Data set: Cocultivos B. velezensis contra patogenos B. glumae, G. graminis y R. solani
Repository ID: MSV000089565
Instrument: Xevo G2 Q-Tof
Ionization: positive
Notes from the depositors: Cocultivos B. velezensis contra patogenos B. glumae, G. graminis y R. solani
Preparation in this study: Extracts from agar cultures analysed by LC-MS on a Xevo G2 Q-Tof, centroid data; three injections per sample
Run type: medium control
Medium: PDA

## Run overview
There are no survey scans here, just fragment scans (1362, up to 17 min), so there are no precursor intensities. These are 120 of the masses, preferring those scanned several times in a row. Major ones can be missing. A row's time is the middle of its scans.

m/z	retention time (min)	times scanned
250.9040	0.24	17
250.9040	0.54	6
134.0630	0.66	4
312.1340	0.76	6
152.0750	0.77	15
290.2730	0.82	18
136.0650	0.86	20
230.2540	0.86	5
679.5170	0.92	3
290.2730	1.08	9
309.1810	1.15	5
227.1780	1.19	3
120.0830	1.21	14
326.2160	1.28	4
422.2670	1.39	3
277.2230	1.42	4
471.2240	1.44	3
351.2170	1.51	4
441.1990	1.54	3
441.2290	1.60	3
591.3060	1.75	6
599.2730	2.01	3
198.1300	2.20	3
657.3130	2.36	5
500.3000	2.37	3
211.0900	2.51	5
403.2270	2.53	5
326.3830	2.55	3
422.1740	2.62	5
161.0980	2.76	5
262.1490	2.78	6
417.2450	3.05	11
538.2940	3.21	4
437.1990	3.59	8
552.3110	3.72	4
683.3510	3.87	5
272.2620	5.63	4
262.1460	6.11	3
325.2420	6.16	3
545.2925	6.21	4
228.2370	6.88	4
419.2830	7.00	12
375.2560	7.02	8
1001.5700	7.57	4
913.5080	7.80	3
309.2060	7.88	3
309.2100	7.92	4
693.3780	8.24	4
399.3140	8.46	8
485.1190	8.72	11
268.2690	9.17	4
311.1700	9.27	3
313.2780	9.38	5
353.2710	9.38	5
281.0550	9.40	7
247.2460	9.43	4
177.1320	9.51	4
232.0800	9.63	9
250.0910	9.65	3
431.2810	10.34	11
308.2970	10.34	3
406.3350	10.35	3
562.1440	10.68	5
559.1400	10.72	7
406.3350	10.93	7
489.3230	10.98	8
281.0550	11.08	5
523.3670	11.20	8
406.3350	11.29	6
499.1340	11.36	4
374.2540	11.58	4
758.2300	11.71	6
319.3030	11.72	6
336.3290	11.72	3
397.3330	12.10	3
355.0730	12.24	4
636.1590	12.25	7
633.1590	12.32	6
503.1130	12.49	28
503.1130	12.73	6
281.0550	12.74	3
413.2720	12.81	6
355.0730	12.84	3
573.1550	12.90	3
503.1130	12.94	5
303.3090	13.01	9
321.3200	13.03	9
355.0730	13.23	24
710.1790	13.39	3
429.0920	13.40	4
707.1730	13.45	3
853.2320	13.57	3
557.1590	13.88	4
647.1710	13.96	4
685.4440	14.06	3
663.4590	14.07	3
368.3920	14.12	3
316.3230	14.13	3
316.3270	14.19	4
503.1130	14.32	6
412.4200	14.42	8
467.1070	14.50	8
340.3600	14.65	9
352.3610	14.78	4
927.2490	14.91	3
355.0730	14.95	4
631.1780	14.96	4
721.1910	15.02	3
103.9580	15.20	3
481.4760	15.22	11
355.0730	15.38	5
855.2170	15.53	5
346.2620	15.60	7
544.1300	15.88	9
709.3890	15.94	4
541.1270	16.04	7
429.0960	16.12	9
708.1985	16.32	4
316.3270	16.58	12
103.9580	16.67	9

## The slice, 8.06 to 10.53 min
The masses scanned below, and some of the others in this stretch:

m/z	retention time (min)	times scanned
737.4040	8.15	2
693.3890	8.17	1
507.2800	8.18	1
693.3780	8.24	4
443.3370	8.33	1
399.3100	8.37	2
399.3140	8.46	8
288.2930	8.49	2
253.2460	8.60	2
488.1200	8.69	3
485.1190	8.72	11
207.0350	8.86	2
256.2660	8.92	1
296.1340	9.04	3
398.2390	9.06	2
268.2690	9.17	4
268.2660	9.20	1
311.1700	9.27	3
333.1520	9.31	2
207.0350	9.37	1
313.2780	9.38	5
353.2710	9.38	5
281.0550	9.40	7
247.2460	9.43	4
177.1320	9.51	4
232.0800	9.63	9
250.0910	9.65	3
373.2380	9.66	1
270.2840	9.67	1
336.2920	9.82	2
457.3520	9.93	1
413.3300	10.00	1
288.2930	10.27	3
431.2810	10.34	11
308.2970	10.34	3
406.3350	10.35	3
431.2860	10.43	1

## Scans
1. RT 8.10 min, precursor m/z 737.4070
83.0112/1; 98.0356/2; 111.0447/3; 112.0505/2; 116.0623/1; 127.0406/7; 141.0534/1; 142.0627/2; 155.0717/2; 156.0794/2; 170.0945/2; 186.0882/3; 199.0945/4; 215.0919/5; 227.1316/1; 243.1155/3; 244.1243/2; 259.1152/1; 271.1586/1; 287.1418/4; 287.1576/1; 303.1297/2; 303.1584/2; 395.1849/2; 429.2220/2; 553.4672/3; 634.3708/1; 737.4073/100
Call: By mass alone: 155.0717 C8H11O3+, 127.0406 C6H7O3+, 111.0447 C6H7O2+, 98.0356 C3H4N3O+.

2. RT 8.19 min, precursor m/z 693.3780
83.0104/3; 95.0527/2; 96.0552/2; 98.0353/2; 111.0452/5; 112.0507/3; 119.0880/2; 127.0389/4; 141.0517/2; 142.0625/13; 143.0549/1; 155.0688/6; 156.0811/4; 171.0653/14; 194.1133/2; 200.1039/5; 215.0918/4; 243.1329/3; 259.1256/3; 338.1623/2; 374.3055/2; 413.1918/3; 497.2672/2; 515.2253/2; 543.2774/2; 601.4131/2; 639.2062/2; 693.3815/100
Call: By mass alone: 156.0811 C11H10N+, 112.0507 C4H6N3O+, 111.0452 C6H7O2+, 98.0353 C3H4N3O+.

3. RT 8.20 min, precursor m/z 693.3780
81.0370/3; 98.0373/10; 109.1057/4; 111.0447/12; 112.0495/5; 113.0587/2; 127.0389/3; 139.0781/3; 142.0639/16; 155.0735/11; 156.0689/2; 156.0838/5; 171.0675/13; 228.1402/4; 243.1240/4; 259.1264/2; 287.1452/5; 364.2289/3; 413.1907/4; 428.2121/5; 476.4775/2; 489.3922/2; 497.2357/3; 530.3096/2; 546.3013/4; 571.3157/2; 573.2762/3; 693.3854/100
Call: By mass alone: 111.0447 C6H7O2+.

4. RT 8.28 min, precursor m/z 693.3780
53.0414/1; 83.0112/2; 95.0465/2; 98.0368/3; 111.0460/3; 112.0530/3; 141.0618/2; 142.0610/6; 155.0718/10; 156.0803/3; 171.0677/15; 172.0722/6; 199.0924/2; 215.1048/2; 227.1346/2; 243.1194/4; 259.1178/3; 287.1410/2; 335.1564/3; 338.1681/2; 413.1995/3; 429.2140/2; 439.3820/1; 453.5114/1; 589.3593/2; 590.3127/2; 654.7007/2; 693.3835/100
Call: By mass alone: 171.0677 C9H7N4+, 155.0718 C8H11O3+.

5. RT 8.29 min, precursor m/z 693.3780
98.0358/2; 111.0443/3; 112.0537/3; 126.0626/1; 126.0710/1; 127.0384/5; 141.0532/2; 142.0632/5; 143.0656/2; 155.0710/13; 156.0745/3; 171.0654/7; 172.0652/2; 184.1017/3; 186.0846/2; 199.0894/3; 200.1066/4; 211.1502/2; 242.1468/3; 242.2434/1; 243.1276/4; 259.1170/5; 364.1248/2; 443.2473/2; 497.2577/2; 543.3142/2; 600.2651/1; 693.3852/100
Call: No confident match or formula.

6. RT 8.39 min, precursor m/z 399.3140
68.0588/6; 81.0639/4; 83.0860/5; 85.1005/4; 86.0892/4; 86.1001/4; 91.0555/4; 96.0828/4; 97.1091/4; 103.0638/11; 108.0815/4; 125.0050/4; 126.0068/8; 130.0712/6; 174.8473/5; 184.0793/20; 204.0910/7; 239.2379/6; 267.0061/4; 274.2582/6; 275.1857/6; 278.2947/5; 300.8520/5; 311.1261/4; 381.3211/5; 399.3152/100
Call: By mass alone: 108.0815 C7H10N+, 91.0555 C7H7+, 83.0860 C6H11+.

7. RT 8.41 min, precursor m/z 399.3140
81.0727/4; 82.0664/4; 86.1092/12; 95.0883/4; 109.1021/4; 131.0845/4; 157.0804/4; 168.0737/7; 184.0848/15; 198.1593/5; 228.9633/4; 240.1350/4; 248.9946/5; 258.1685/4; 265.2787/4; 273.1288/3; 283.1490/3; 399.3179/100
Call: By mass alone: 109.1021 C8H13+, 82.0664 C5H8N+.

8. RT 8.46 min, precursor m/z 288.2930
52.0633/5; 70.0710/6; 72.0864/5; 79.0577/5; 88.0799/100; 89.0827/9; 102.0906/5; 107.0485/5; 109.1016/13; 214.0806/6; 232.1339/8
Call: Tentative composition C17H38NO2+. Some main peaks are unassigned, so the spectrum may be mixed.

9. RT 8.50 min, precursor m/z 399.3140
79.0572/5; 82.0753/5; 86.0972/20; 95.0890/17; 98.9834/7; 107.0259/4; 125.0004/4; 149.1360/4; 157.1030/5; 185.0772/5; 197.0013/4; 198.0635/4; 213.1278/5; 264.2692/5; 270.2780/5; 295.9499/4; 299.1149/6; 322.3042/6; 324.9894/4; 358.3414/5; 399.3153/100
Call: By mass alone: 157.1030 C12H13+, 86.0972 C5H12N+.

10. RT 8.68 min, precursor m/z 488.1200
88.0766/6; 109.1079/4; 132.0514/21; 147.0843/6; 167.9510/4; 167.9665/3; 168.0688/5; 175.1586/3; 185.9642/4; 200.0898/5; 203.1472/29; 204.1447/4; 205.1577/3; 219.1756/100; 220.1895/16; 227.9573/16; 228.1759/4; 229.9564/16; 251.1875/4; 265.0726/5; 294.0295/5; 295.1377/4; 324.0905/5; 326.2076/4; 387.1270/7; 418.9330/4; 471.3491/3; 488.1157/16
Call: By mass alone: 88.0766 C4H10NO+. Tentative formulas, best first: C19H26N3O8S2+ 0.09.

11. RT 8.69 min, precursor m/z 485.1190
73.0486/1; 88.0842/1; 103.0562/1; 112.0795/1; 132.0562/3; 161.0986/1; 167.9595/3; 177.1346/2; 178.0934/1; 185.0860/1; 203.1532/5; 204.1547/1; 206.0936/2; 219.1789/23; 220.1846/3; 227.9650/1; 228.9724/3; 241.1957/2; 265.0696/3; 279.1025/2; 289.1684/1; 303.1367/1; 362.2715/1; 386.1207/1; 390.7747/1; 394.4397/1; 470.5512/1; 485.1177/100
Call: By mass alone: 132.0562 C7H6N3+.

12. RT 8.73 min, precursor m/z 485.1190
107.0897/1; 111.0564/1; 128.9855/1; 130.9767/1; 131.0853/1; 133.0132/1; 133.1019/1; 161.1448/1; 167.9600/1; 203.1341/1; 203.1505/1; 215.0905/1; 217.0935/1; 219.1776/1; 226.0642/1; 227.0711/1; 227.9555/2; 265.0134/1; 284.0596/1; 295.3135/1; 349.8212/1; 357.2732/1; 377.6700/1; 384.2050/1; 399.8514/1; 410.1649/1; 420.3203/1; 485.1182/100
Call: By mass alone: 133.1019 C10H13+, 111.0564 C5H7N2O+.

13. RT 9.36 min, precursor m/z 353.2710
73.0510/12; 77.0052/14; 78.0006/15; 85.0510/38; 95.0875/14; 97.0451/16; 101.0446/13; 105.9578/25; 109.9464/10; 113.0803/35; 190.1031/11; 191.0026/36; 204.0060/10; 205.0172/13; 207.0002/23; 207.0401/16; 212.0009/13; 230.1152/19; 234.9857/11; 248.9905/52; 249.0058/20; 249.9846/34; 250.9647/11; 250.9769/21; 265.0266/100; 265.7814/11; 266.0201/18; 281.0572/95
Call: Tentative composition C21H37O4+. This scan alone may not settle the call. Some main peaks are unassigned, so the spectrum may be mixed.

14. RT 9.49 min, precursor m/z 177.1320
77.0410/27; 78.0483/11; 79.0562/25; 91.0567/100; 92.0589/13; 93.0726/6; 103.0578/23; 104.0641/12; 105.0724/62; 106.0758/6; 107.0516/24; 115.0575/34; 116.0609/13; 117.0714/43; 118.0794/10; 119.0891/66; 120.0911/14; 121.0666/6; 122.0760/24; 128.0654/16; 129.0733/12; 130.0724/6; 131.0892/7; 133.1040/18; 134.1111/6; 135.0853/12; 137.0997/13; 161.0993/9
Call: Mass differences fit C3H6 to 135.0853.

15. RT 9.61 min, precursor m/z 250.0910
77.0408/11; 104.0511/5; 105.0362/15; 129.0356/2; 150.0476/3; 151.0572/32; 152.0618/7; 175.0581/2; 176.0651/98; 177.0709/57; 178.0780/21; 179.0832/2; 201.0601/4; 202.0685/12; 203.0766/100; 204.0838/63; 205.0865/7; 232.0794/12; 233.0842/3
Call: Mass differences fit H2O to 232.0794, CH2O2 to 204.0838.

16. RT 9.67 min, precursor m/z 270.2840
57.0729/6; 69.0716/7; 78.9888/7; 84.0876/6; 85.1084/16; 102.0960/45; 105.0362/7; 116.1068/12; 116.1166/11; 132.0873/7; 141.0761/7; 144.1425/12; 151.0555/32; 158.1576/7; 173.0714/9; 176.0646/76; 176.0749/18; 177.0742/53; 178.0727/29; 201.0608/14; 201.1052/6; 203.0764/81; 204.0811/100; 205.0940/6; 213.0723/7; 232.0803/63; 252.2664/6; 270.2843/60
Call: No confident match or formula.

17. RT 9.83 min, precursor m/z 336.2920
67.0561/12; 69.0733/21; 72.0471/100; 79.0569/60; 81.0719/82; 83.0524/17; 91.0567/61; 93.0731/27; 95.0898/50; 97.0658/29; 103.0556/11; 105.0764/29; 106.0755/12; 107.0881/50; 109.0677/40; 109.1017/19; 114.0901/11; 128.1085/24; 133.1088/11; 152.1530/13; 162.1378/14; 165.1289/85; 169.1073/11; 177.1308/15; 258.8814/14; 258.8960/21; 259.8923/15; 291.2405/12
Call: Composition C21H38NO2+; not identified further. Some main peaks are unassigned, so the spectrum may be mixed.

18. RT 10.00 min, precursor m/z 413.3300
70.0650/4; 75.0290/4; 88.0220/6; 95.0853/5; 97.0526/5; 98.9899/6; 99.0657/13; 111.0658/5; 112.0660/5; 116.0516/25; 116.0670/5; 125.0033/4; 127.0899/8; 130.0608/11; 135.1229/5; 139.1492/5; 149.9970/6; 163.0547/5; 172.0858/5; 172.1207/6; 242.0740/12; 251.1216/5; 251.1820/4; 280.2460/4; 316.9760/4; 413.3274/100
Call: By mass alone: 139.1492 C10H19+, 70.0650 C4H8N+.

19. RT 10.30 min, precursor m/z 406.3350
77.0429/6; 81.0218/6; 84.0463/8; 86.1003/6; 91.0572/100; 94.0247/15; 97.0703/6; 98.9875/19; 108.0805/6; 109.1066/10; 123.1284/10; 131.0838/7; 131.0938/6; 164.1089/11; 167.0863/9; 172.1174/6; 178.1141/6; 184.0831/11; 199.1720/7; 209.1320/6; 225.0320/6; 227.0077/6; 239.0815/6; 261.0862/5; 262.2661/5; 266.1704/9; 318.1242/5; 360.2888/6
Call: Composition C25H44NO3+; not identified further. Some main peaks are unassigned, so the spectrum may be mixed.

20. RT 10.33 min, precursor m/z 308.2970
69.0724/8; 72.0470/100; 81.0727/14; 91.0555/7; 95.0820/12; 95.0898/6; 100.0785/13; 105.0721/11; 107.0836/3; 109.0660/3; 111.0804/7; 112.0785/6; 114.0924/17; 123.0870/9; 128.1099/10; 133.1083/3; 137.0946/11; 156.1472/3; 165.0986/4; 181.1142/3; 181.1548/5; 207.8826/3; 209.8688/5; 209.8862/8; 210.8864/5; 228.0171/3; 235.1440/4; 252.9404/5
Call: Tentative composition C20H38NO+. Some main peaks are unassigned, so the spectrum may be mixed.

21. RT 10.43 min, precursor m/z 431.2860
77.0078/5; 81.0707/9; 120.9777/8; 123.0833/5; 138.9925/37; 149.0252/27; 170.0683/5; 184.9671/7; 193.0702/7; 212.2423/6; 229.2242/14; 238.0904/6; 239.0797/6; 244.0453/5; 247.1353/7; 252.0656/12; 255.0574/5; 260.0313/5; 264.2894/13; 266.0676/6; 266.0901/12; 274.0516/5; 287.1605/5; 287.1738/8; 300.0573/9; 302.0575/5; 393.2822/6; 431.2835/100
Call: By mass alone: 81.0707 C6H9+.

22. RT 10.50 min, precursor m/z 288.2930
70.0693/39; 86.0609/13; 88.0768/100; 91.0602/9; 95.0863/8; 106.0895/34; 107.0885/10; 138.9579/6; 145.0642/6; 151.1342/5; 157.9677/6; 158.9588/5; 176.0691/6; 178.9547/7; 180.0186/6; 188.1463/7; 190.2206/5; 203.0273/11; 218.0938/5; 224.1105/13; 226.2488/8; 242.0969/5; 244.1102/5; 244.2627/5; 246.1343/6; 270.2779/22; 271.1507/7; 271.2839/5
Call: By mass alone: 88.0768 C4H10NO+, 86.0609 C4H8NO+.

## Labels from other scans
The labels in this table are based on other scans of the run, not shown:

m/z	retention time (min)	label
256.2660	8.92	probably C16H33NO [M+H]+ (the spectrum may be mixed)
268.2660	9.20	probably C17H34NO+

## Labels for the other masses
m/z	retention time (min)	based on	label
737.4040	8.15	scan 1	no label
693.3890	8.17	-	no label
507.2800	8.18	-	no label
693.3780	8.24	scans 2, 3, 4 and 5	no label
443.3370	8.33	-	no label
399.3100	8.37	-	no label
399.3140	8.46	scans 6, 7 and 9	no label
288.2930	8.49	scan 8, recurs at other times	tentatively C17H38NO2+ (the spectrum may be mixed) (perhaps background, or a peak's tail)
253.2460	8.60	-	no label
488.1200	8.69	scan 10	no label
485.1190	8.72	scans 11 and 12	no label
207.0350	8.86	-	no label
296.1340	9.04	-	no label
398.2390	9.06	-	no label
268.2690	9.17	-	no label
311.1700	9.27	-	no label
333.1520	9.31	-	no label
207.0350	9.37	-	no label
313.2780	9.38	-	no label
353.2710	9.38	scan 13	tentatively C21H37O4+ (the spectrum may be mixed)
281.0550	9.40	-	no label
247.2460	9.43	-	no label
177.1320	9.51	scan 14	no label
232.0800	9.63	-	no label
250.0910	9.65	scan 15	no label
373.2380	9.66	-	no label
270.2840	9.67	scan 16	no label
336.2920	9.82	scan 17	probably C21H38NO2+ (the spectrum may be mixed)
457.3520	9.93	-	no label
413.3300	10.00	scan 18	no label
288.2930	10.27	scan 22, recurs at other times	no label (perhaps background, or a peak's tail)
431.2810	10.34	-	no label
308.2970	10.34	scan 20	tentatively C20H38NO+ (the spectrum may be mixed)
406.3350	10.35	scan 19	probably C25H44NO3+ (the spectrum may be mixed)
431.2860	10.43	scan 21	no label